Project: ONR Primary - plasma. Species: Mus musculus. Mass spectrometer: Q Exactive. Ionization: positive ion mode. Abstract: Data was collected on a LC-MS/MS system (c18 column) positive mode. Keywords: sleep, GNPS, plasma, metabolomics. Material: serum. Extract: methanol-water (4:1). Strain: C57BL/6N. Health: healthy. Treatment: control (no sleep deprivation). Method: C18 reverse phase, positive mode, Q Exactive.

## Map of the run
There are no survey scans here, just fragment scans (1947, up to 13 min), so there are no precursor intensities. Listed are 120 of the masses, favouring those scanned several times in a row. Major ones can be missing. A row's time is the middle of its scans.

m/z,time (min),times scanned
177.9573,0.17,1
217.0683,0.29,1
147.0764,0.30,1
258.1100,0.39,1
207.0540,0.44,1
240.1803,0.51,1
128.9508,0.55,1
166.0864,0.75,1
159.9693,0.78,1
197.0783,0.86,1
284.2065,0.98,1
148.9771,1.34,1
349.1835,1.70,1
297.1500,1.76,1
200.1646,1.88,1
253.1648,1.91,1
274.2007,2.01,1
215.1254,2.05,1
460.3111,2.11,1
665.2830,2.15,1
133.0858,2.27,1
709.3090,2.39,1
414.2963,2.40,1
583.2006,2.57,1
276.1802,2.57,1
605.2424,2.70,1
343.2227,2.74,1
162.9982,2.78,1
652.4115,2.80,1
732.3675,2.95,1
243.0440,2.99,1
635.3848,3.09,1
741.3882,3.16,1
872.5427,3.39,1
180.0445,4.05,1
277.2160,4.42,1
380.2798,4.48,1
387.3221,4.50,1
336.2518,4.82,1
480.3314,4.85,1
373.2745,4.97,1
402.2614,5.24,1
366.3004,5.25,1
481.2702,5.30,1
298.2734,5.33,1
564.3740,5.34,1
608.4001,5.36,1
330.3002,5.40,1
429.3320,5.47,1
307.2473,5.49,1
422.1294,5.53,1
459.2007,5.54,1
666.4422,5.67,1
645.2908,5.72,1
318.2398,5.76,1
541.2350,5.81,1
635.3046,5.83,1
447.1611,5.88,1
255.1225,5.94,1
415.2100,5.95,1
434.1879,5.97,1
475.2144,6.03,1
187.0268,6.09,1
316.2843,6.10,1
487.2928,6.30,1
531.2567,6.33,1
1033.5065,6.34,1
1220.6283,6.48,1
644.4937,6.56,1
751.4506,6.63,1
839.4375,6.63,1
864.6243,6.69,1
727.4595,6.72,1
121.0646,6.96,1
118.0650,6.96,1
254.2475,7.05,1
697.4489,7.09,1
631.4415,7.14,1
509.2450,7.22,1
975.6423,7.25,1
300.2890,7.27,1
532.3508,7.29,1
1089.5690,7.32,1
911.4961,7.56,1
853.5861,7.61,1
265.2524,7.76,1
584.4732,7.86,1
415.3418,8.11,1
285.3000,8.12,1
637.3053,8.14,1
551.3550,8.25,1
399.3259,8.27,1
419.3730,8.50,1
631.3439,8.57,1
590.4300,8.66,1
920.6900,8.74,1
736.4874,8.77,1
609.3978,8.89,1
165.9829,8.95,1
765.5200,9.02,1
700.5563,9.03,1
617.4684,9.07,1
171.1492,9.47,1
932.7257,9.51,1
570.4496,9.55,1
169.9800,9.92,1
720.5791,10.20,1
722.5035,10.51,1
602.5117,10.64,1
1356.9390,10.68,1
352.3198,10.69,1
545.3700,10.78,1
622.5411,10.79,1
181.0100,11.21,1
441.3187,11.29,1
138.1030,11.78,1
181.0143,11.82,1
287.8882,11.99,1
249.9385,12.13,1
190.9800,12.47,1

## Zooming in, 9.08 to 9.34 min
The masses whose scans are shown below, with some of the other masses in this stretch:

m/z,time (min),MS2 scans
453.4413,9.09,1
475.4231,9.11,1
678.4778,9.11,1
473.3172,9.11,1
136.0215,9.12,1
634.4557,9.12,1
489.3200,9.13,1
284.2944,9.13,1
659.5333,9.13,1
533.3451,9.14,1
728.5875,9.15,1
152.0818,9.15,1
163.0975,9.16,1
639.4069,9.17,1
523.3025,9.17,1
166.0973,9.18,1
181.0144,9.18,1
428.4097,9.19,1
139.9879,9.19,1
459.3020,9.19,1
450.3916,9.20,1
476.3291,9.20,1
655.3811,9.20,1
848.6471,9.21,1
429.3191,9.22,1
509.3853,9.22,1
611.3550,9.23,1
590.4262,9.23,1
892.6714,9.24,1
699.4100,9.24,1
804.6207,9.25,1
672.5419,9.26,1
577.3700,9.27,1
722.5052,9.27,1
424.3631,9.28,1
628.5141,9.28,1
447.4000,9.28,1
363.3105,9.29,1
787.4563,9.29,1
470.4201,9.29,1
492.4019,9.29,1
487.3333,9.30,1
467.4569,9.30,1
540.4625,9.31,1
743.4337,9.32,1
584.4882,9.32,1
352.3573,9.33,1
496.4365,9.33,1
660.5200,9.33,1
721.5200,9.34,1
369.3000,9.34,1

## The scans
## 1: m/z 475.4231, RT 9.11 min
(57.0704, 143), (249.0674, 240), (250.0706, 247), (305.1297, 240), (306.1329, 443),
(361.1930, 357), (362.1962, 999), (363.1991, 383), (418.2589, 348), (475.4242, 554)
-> The ion is C28H56N2NaO2+. This ion alone may not settle the call. Much of the strong signal is not assigned to this ion.

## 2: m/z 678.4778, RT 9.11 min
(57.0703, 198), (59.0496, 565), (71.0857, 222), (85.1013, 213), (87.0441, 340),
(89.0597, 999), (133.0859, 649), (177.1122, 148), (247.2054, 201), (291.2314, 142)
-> C35H68NO11+; most likely C35H64O11 as [M+NH4]+. No structure assigned. (p = 0.95). Class: Phenol ethers.
Ranked candidates for C35H64O11 [M+NH4]+: 0.29 CCCCCCCCCc1ccc(OCCOCCOCCOCCOCCOCCOCCOCCOCCOCCO)cc1 | 0.14 CCCCCCC(C)(C)c1ccc(OCCOCCOCCOCCOCCOCCOCCOCCOCCOCCO)cc1 | 0.06 CC(C)C(C)CC(C)(C)c1ccc(OCCOCCOCCOCCOCCOCCOCCOCCOCCOCCO)cc1 | 0.03 CC(C)CCCCCCc1ccc(OCCOCCOCCOCCOCCOCCOCCOCCOCCOCCO)cc1 | 0.48 other

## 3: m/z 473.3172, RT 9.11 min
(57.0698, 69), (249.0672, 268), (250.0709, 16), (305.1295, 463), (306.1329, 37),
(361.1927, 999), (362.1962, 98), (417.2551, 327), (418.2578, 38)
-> C29H46O3P+; most likely C29H45O3P as [M+H]+. No structure assigned. (p = 0.94). Class: Benzene and substituted derivatives.
Ranked candidates for C29H45O3P [M+H]+: 0.25 CC(C)(C)c1ccc(OP(C)(=O)Oc2ccc(C(C)(C)C)cc2C(C)(C)C)c(C(C)(C)C)c1 | 0.14 bis(2,4-ditert-butylphenyl) methyl phosphite, COP(Oc1ccc(C(C)(C)C)cc1C(C)(C)C)Oc1ccc(C(C)(C)C)cc1C(C)(C)C | 0.11 Cc1cc(C(C)(C)C)c(OP(O)Oc2ccc(C(C)(C)C)cc2C(C)(C)C)c(C(C)(C)C)c1 | 0.50 other

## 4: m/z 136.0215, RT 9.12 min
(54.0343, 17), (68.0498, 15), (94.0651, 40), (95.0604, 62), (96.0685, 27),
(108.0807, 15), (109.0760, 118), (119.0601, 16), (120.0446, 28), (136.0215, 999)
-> Ion formula probably C7H6NS+. The call may need more than this one scan.

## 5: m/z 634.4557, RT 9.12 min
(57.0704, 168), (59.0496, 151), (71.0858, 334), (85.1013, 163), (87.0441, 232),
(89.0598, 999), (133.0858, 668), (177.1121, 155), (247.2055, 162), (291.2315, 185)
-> Assigned product ions: 291.2315 C19H31O2+, 89.0598 C4H9O2+, 87.0441 C4H7O2+, 85.1013 C6H13+, 71.0858 C5H11+, 57.0704 C4H9+. [M+NH4]+ of C33H60O10: Nonoxynol-9, CCCCCCCCCc1ccc(OCCOCCOCCOCCOCCOCCOCCOCCOCCO)cc1, or an isomer much like it. (p = 0.98).
Ranked candidates for C33H60O10 [M+NH4]+: 0.47 Nonoxynol-9, CCCCCCCCCc1ccc(OCCOCCOCCOCCOCCOCCOCCOCCOCCO)cc1 | 0.07 CCC(C)CC(C)(CC)c1ccc(OCCOCCOCCOCCOCCOCCOCCOCCOCCO)cc1 | 0.05 CCC(C)CCC(CC)c1ccc(OCCOCCOCCOCCOCCOCCOCCOCCOCCO)cc1 | 0.04 CCCCCCC(C)(C)c1ccc(OCCOCCOCCOCCOCCOCCOCCOCCOCCO)cc1 | 0.37 other

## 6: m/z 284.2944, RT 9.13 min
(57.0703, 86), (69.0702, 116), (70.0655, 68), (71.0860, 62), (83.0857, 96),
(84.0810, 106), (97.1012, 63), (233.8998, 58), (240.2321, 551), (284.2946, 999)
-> C18H38NO+; most likely C18H37NO as [M+H]+. No structure assigned. (p = 0.87)

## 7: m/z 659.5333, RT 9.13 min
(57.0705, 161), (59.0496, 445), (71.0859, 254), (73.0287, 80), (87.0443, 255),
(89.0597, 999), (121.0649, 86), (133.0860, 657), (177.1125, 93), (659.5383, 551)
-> Small ions: 89.0597 C4H9O2+, 87.0443 C4H7O2+, 71.0859 C5H11+, 59.0496 C3H7O+, 57.0705 C4H9+. Possible markers: 89.0597 (polyethylene glycol unit). Formula: undetermined. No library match.

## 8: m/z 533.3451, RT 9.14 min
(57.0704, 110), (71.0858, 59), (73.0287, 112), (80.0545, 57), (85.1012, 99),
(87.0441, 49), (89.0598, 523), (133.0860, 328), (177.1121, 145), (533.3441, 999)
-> Ion formula probably C29H50NaO7+. This ion alone may not settle the call. (p = 0.55)

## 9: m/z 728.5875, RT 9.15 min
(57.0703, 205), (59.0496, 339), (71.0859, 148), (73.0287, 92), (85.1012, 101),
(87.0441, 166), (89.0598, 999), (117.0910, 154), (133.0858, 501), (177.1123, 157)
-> Tentatively CCCCCCCCCCCCCCCCCCOCCOCCOCCOCCOCCOCCOCCOCCOCCOCCO or a related isomer (C38H78O11, [M+NH4]+). (p = 0.66) Class: Organooxygen compounds.

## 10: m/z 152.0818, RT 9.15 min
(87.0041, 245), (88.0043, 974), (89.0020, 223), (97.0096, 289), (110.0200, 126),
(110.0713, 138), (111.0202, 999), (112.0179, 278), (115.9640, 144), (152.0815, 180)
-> Neutral losses: C2H2O to 110.0713. Ion formula probably C7H10N3O+. A better scan would help confirm this. Much of the strong signal is not assigned to this ion.

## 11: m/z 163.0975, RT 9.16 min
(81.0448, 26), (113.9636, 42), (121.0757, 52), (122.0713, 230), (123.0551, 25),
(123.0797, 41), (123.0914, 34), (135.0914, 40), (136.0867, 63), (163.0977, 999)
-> The ion is C8H11N4+. (p = 0.99)

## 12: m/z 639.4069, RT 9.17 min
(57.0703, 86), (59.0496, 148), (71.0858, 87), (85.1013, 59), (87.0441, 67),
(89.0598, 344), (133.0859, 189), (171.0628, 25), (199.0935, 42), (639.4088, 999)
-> Fragments: 89.0598 C4H9O2+, 71.0858 C5H11+, 59.0496 C3H7O+, 57.0703 C4H9+. [M+Na]+ of C33H60O10, probably Nonoxynol-9, CCCCCCCCCc1ccc(OCCOCCOCCOCCOCCOCCOCCOCCOCCO)cc1. (p = 0.79).
Ranked candidates for C33H60O10 [M+Na]+: 0.79 Nonoxynol-9, CCCCCCCCCc1ccc(OCCOCCOCCOCCOCCOCCOCCOCCOCCO)cc1 | 0.21 other

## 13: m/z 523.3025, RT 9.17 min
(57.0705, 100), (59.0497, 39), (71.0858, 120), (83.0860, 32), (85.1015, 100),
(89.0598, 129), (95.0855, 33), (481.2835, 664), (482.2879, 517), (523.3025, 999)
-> Small ions: 89.0598 C4H9O2+, 85.1015 C6H13+, 71.0858 C5H11+, 59.0497 C3H7O+, 57.0705 C4H9+. Possible markers: 89.0598 (polyethylene glycol unit). Formula: undetermined. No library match.

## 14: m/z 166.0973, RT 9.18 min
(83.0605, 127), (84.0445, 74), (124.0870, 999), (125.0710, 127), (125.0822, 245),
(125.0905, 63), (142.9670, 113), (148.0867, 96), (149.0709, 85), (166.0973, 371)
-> Neutral losses: C2H2O to 124.0870. Peaks explained: 125.0710 C6H9N2O+, 124.0870 C6H10N3+, 83.0605 C4H7N2+. C8H12N3O+; most likely C8H11N3O as [M+H]+. No structure assigned. (p = 0.88).
Ranked candidates for C8H11N3O [M+H]+: 0.09 N-(2,5-dimethylpyrimidin-4-yl)acetamide, CC(=O)Nc1nc(C)ncc1C (in silico) | 0.04 CC(=O)Nc1cnc(C)nc1C (in silico) | 0.04 CC(=O)Nc1nc(C)cnc1C (in silico) | 0.83 other

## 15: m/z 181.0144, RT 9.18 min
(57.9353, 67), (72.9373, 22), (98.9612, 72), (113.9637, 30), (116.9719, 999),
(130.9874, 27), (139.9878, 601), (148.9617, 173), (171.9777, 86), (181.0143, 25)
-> Reads as inorganic or metal-containing ion. (p = 0.80)

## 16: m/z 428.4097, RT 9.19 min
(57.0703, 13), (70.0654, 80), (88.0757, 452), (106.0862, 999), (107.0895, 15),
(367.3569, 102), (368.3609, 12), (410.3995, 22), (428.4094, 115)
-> Fragments: 367.3569 C24H47O2+, 106.0862 C4H12NO2+, 88.0757 C4H10NO+, 70.0654 C4H8N+. Tentatively N,N-bis(2-hydroxyethyl)docosanamide, CCCCCCCCCCCCCCCCCCCCCC(=O)N(CCO)CCO or a related isomer (C26H53NO3, [M+H]+). (p = 0.57)

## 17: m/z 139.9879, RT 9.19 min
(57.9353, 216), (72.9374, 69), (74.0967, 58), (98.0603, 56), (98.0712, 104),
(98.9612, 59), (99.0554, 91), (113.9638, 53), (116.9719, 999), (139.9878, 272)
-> Reads as nickel adduct ion (NiC4H6N2+). (p = 0.60)

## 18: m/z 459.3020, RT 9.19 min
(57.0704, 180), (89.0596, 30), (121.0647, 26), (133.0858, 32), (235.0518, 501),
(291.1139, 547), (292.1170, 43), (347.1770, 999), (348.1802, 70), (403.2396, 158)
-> Assigned ions: 347.1770 C20H28O3P+, 291.1139 C16H20O3P+, 235.0518 C12H12O3P+, 57.0704 C4H9+. C28H44O3P+; most likely C28H43O3P as [M+H]+. No structure assigned. (p = 0.90). Class: Benzene and substituted derivatives.
Ranked candidates for C28H43O3P [M+H]+: 0.31 bis(2,4-ditert-butylphenyl) hydrogen phosphite, CC(C)(C)c1ccc(OP(O)Oc2ccc(C(C)(C)C)cc2C(C)(C)C)c(C(C)(C)C)c1 | 0.03 bis(3,5-ditert-butylphenyl) hydrogen phosphite, CC(C)(C)c1cc(OP(O)Oc2cc(C(C)(C)C)cc(C(C)(C)C)c2)cc(C(C)(C)C)c1 | 0.03 bis(3,4-ditert-butylphenyl) hydrogen phosphite, CC(C)(C)c1ccc(OP(O)Oc2ccc(C(C)(C)C)c(C(C)(C)C)c2)cc1C(C)(C)C | 0.63 other

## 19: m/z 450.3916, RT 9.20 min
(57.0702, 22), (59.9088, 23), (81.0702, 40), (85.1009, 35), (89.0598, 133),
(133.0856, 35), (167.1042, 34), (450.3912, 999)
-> Elutes with scan 16, and the two masses fit one molecule, C26H53NO3, as [M+H]+ there and [M+Na]+ here. Tentatively N,N-bis(2-hydroxyethyl)docosanamide, CCCCCCCCCCCCCCCCCCCCCC(=O)N(CCO)CCO or a related isomer (C26H53NO3, [M+Na]+). This ion alone may not settle the call. (p = 0.51)

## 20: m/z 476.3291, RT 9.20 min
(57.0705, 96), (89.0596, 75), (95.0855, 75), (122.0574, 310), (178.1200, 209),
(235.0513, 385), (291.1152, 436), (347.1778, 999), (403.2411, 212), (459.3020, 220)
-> Elutes with scan 18, and the two masses fit one molecule, C28H43O3P, as [M+H]+ there and [M+NH4]+ here. That would make the ion C28H47NO3P+.
Ranked candidates for C28H43O3P [M+NH4]+: 0.44 bis(2,4-ditert-butylphenyl) hydrogen phosphite, CC(C)(C)c1ccc(OP(O)Oc2ccc(C(C)(C)C)cc2C(C)(C)C)c(C(C)(C)C)c1 | 0.56 other

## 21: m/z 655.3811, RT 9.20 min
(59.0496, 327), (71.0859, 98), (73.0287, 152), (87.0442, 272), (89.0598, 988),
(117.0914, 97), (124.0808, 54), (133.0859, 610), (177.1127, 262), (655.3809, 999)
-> Comes out with scan 12, and the two masses fit one molecule, C33H60O10, as [M+Na]+ there and [M+K]+ here. Going by this scan only: Small ions: 89.0598 C4H9O2+, 87.0442 C4H7O2+, 73.0287 C3H5O2+, 71.0859 C5H11+, 59.0496 C3H7O+. Possible markers: 89.0598 (polyethylene glycol unit). Ranked ion formulas (unconfirmed): C31H60O12P+, score 0.37; C36H56NaO9+, score 0.13; C38H55O9+, score 0.09. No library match.

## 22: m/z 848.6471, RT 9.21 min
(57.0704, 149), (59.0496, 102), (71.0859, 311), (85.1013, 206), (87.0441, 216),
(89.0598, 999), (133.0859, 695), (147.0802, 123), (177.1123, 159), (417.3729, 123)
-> Assigned product ions: 87.0441 C4H7O2+, 71.0859 C5H11+. Tentatively CCCCCCCCCCCCCCCCCCc1ccc(OCCOCCOCCOCCOCCOCCOCCOCCOCCOCCOCCO)cc1 or a related isomer (C46H86O12, [M+NH4]+). (p = 0.54)

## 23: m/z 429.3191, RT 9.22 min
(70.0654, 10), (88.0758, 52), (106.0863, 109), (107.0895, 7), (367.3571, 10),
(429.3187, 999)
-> The ion is C22H46NaO6+. This ion alone may not settle the call.

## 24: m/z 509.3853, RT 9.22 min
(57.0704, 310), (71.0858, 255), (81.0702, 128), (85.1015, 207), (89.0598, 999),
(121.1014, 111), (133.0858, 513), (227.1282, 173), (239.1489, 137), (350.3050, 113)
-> Fragment formulas: 85.1015 C6H13+, 71.0858 C5H11+, 57.0704 C4H9+. The ion is C30H53O6+. (p = 0.93)

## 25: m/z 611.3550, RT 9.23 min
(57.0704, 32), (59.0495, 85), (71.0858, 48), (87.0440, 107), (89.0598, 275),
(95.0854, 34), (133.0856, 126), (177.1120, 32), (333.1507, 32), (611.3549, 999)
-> Tentatively CCCCCCCCCc1ccc(OCCOCCOCCOCCOCCOCCOCCOCCO)cc1 or a related isomer (C31H56O9, [M+K]+). (p = 0.52) Class: Phenol ethers. This ion alone may not settle the call.

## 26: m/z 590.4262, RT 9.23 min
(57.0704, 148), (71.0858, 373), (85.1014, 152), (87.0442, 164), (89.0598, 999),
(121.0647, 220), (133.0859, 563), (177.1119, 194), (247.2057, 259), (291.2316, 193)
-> Comes out with scan 25, and the two masses fit one molecule, C31H56O9, as [M+K]+ there and [M+NH4]+ here. Tentatively CCCCCCCCCc1ccc(OCCOCCOCCOCCOCCOCCOCCOCCO)cc1 or a related isomer (C31H56O9, [M+NH4]+). (p = 0.53). Class: Phenol ethers.
Ranked candidates for C31H56O9 [M+NH4]+: 0.42 CCCCCCCCCc1ccc(OCCOCCOCCOCCOCCOCCOCCOCCO)cc1 | 0.07 CCCCCCC(C)(C)c1ccc(OCCOCCOCCOCCOCCOCCOCCOCCO)cc1 | 0.03 CCC(C)CCC(CC)c1ccc(OCCOCCOCCOCCOCCOCCOCCOCCO)cc1 | 0.48 other

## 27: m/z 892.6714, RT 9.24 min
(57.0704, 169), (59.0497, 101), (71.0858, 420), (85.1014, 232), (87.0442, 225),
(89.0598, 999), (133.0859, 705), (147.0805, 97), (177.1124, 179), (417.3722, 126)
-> C48H94NO13+; most likely C48H90O13 as [M+NH4]+. No structure assigned. (p = 0.89)

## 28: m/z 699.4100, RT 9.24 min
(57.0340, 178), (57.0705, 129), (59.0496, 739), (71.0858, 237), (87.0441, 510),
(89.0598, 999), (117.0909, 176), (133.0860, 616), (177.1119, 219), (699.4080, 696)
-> Small ions: 89.0598 C4H9O2+, 87.0441 C4H7O2+, 71.0858 C5H11+, 59.0496 C3H7O+, 57.0340 C3H5O+. Possible markers: 89.0598 (polyethylene glycol unit). Ranked ion formulas (unconfirmed): C40H59O10+, score 0.70. The first would be C40H58O10 as [M+H]+. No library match.

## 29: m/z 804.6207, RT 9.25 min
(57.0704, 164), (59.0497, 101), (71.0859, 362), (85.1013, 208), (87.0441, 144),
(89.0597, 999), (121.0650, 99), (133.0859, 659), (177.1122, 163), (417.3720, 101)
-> Tentatively CCCCCCCCCCCCCCCCCCc1ccc(OCCOCCOCCOCCOCCOCCOCCOCCOCCOCCO)cc1 or a related isomer (C44H82O11, [M+NH4]+). (p = 0.51).
Ranked candidates for C44H82O11 [M+NH4]+: 0.32 CCCCCCCCCCCCCCCCCCc1ccc(OCCOCCOCCOCCOCCOCCOCCOCCOCCOCCO)cc1 | 0.68 other

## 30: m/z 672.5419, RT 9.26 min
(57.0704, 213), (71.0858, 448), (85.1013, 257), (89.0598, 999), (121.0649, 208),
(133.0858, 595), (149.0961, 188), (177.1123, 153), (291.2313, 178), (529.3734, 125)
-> Assigned ions: 121.0649 C8H9O+, 85.1013 C6H13+, 71.0858 C5H11+, 57.0704 C4H9+. Tentatively CCCCCCCCCCCCCCCCCCc1ccc(OCCOCCOCCOCCOCCOCCOCCO)cc1 or a related isomer (C38H70O8, [M+NH4]+). (p = 0.52).
Ranked candidates for C38H70O8 [M+NH4]+: 0.26 CCCCCCCCCCCCCCCCCCc1ccc(OCCOCCOCCOCCOCCOCCOCCO)cc1 | 0.05 CCCCCCCCCOCCOCCOCCOCCOCCOCCOCCOc1ccc(CCCCCCCCC)cc1 (in silico) | 0.69 other

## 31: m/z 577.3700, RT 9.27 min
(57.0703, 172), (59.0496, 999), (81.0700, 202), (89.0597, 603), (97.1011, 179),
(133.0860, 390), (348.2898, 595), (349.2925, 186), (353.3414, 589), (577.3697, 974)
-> Ion formula probably C31H54NaO8+. This ion alone may not settle the call. (p = 0.66)

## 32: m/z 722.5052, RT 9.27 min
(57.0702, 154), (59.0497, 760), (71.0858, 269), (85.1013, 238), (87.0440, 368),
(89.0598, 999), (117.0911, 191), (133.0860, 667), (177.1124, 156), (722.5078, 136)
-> Fragment formulas: 89.0598 C4H9O2+, 59.0497 C3H7O+. Tentatively CCCCCCCCCc1ccc(OCCOCCOCCOCCOCCOCCOCCOCCOCCOCCOCCO)cc1 or a related isomer (C37H68O12, [M+NH4]+). (p = 0.52). Class: Phenol ethers.
Ranked candidates for C37H68O12 [M+NH4]+: 0.37 CCCCCCCCCc1ccc(OCCOCCOCCOCCOCCOCCOCCOCCOCCOCCOCCO)cc1 | 0.11 CCCCCCC(C)(C)c1ccc(OCCOCCOCCOCCOCCOCCOCCOCCOCCOCCOCCO)cc1 | 0.06 CCC(C)CCC(CC)c1ccc(OCCOCCOCCOCCOCCOCCOCCOCCOCCOCCOCCO)cc1 | 0.46 other

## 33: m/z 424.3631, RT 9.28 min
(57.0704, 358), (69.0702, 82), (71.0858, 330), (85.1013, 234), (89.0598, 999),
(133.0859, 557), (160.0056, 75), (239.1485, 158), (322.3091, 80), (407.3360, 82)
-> Tentatively Laureth-5, CCCCCCCCCCCCOCCOCCOCCOCCOCCO or a related isomer (C22H46O6, [M+NH4]+). (p = 0.67) Class: Organooxygen compounds.

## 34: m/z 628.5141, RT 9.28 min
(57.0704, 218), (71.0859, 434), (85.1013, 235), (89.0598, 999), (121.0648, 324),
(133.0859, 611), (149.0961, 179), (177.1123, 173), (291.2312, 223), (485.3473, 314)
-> C36H70NO7+; most likely C36H66O7 as [M+NH4]+. No structure assigned. (p = 0.97).
Ranked candidates for C36H66O7 [M+NH4]+: 0.09 CCCCCCCCCOCCOCCOCCOCCOCCOCCOc1ccc(CCCCCCCCC)cc1 (in silico) | 0.07 CCCCCCCCCCCCCCCCCCc1ccc(OCCOCCOCCOCCOCCOCCO)cc1 | 0.84 other

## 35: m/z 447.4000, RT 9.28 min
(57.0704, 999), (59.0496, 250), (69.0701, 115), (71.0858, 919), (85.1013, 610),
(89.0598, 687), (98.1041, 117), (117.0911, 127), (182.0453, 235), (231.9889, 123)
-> Small ions: 89.0598 C4H9O2+, 85.1013 C6H13+, 71.0858 C5H11+, 59.0496 C3H7O+, 57.0704 C4H9+. Possible markers: 89.0598 (polyethylene glycol unit). Formula: undetermined. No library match.

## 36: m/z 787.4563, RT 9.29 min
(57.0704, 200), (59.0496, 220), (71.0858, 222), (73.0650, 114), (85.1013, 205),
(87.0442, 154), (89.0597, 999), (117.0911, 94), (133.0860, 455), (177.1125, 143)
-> Small ions: 89.0597 C4H9O2+, 85.1013 C6H13+, 71.0858 C5H11+, 59.0496 C3H7O+, 57.0704 C4H9+. Possible markers: 89.0597 (polyethylene glycol unit). Formula: undetermined. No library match.

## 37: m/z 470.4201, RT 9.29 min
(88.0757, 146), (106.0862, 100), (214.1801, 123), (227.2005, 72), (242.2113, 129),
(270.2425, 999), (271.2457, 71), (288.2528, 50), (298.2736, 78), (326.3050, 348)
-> Assigned product ions: 326.3050 C20H40NO2+, 270.2425 C16H32NO2+. The ion is C28H56NO4+. (p = 1.00) Class: Fatty Acyls.

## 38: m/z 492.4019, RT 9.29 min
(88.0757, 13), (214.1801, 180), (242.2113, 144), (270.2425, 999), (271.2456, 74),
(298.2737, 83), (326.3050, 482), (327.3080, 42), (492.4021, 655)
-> Tentatively 2-[dodecanoyl(2-hydroxyethyl)amino]ethyl dodecanoate, CCCCCCCCCCCC(=O)OCCN(CCO)C(=O)CCCCCCCCCCC or a related isomer (C28H55NO4, [M+Na]+). (p = 0.59) Class: Fatty Acyls. This ion alone may not settle the call.

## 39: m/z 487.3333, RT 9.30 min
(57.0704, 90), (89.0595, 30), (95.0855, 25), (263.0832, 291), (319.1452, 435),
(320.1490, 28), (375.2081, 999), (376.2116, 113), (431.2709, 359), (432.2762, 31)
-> Fragment formulas: 375.2081 C22H32O3P+, 319.1452 C18H24O3P+. C30H48O3P+; most likely C30H47O3P as [M+H]+. No structure assigned. (p = 0.97). Class: Benzene and substituted derivatives.
Ranked candidates for C30H47O3P [M+H]+: 0.08 CCP(=O)(Oc1ccc(C(C)(C)C)cc1C(C)(C)C)Oc1ccc(C(C)(C)C)cc1C(C)(C)C (in silico) | 0.06 bis(2,4-ditert-butyl-6-methylphenyl) hydrogen phosphite, Cc1cc(C(C)(C)C)cc(C(C)(C)C)c1OP(O)Oc1c(C)cc(C(C)(C)C)cc1C(C)(C)C | 0.04 bis(2,4-ditert-butylphenyl) ethyl phosphite, CCOP(Oc1ccc(C(C)(C)C)cc1C(C)(C)C)Oc1ccc(C(C)(C)C)cc1C(C)(C)C | 0.04 bis(2,6-ditert-butyl-4-methylphenyl) hydrogen phosphite, Cc1cc(C(C)(C)C)c(OP(O)Oc2c(C(C)(C)C)cc(C)cc2C(C)(C)C)c(C(C)(C)C)c1 | 0.78 other

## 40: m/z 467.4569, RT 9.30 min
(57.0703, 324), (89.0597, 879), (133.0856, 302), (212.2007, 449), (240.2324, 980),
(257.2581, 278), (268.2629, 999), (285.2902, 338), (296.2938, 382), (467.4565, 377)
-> Ion formula probably C29H59N2O2+. (p = 0.51)

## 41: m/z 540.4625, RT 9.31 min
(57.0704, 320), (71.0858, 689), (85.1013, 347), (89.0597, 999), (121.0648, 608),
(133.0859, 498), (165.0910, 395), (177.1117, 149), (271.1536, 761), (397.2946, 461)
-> C32H62NO5+; most likely C32H58O5 as [M+NH4]+. No structure assigned. (p = 0.96)

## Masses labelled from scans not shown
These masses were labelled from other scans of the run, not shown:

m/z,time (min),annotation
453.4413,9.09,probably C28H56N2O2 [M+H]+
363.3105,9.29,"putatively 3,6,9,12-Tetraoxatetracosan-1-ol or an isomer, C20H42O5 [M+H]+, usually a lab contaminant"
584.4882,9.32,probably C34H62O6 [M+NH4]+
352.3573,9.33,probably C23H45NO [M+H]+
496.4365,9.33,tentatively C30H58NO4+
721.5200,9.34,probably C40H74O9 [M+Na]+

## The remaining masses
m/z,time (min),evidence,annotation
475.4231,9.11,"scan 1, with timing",probably [M+Na]+ of the molecule that gives 453.4413 (C28H56N2O2)
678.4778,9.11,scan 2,probably C35H64O11 [M+NH4]+
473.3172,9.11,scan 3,probably C29H45O3P [M+H]+
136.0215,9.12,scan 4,tentatively C7H6NS+
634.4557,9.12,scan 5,"Nonoxynol-9 or an isomer, C33H60O10 [M+NH4]+, usually a lab contaminant"
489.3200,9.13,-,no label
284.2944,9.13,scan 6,probably C18H37NO [M+H]+
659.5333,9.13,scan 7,no label
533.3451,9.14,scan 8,tentatively C29H50NaO7+
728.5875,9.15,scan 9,"tentatively CCCCCCCCCCCCCCCCCCOCCOCCOCCOCCOCCOCCOCCOCCOCCOCCO or an isomer, C38H78O11 [M+NH4]+, usually a lab contaminant"
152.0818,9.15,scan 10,tentatively C7H10N3O+ (the spectrum may be mixed)
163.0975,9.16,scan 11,C8H11N4+
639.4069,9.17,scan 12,"likely Nonoxynol-9, C33H60O10 [M+Na]+, usually a lab contaminant"
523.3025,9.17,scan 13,no label
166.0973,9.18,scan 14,probably C8H11N3O [M+H]+
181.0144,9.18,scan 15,probably an inorganic or metal-containing ion
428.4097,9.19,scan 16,"tentatively N,N-bis(2-hydroxyethyl)docosanamide or an isomer, C26H53NO3 [M+H]+"
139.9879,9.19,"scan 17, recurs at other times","probably a nickel adduct ion (perhaps background, or a peak's tail)"
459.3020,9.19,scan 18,probably C28H43O3P [M+H]+
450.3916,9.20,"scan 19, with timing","probably [M+Na]+ of the molecule that gives 428.4097 (tentatively N,N-bis(2-hydroxyethyl)docosanamide or an isomer)"
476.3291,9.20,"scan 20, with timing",probably [M+NH4]+ of the molecule that gives 459.3020 (C28H43O3P)
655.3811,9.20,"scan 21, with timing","probably [M+K]+ of the molecule that gives 639.4069 (likely Nonoxynol-9), usually a lab contaminant"
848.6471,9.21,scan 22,"tentatively CCCCCCCCCCCCCCCCCCc1ccc(OCCOCCOCCOCCOCCOCCOCCOCCOCCOCCOCCO)cc1 or an isomer, C46H86O12 [M+NH4]+, usually a lab contaminant"
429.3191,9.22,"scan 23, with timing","probably [M+Na]+ of the molecule that gives 424.3631 (tentatively Laureth-5 or an isomer), usually a lab contaminant"
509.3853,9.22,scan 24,C30H53O6+
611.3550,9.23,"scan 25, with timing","probably [M+K]+ of the molecule that gives 590.4262 (tentatively CCCCCCCCCc1ccc(OCCOCCOCCOCCOCCOCCOCCOCCO)cc1 or an isomer), usually a lab contaminant"
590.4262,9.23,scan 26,"tentatively CCCCCCCCCc1ccc(OCCOCCOCCOCCOCCOCCOCCOCCO)cc1 or an isomer, C31H56O9 [M+NH4]+, usually a lab contaminant"
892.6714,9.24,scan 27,probably C48H90O13 [M+NH4]+
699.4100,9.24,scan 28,no label
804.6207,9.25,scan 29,"tentatively CCCCCCCCCCCCCCCCCCc1ccc(OCCOCCOCCOCCOCCOCCOCCOCCOCCOCCO)cc1 or an isomer, C44H82O11 [M+NH4]+, usually a lab contaminant"
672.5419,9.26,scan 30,"tentatively CCCCCCCCCCCCCCCCCCc1ccc(OCCOCCOCCOCCOCCOCCOCCO)cc1 or an isomer, C38H70O8 [M+NH4]+, usually a lab contaminant"
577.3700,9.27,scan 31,tentatively C31H54NaO8+
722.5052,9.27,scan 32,"tentatively CCCCCCCCCc1ccc(OCCOCCOCCOCCOCCOCCOCCOCCOCCOCCOCCO)cc1 or an isomer, C37H68O12 [M+NH4]+, usually a lab contaminant"
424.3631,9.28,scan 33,"tentatively Laureth-5 or an isomer, C22H46O6 [M+NH4]+, usually a lab contaminant"
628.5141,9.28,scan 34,probably C36H66O7 [M+NH4]+
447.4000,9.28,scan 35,no label
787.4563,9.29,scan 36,no label
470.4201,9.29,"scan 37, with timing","probably [M+H]+ of the molecule that gives 492.4019 (C28H55NO4), usually a lab contaminant"
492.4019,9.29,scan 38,"tentatively 2-[dodecanoyl(2-hydroxyethyl)amino]ethyl dodecanoate or an isomer, C28H55NO4 [M+Na]+, usually a lab contaminant"
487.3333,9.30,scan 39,probably C30H47O3P [M+H]+
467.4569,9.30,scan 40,tentatively C29H59N2O2+
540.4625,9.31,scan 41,probably C32H58O5 [M+NH4]+
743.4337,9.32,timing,"probably [M+K]+ of the molecule that gives 722.5052 (C37H68O12), usually a lab contaminant"
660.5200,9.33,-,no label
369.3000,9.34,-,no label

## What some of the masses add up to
- At 9.09 min, 2 masses probably come from one molecule, C28H56N2O2: 453.4413 [M+H]+ and 475.4231 [M+Na]+.
- At 9.17 min, 2 masses probably come from one molecule, likely Nonoxynol-9 (C33H60O10), usually a lab contaminant: 639.4069 [M+Na]+ and 655.3811 [M+K]+.
- At 9.19 min, 2 masses probably come from one molecule, tentatively N,N-bis(2-hydroxyethyl)docosanamide or an isomer (C26H53NO3): 428.4097 [M+H]+ and 450.3916 [M+Na]+.
- At 9.19 min, 2 masses probably come from one molecule, C28H43O3P: 459.3020 [M+H]+ and 476.3291 [M+NH4]+.
- At 9.23 min, 2 masses probably come from one molecule, tentatively CCCCCCCCCc1ccc(OCCOCCOCCOCCOCCOCCOCCOCCO)cc1 or an isomer (C31H56O9), usually a lab contaminant: 590.4262 [M+NH4]+ and 611.3550 [M+K]+.
- At 9.27 min, 2 masses probably come from one molecule, tentatively CCCCCCCCCc1ccc(OCCOCCOCCOCCOCCOCCOCCOCCOCCOCCOCCO)cc1 or an isomer (C37H68O12), usually a lab contaminant: 722.5052 [M+NH4]+ and 743.4337 [M+K]+.
- At 9.28 min, 2 masses probably come from one molecule, tentatively Laureth-5 or an isomer (C22H46O6), usually a lab contaminant: 424.3631 [M+NH4]+ and 429.3191 [M+Na]+.
- At 9.29 min, 2 masses probably come from one molecule, tentatively 2-[dodecanoyl(2-hydroxyethyl)amino]ethyl dodecanoate or an isomer (C28H55NO4), usually a lab contaminant: 492.4019 [M+Na]+ and 470.4201 [M+H]+.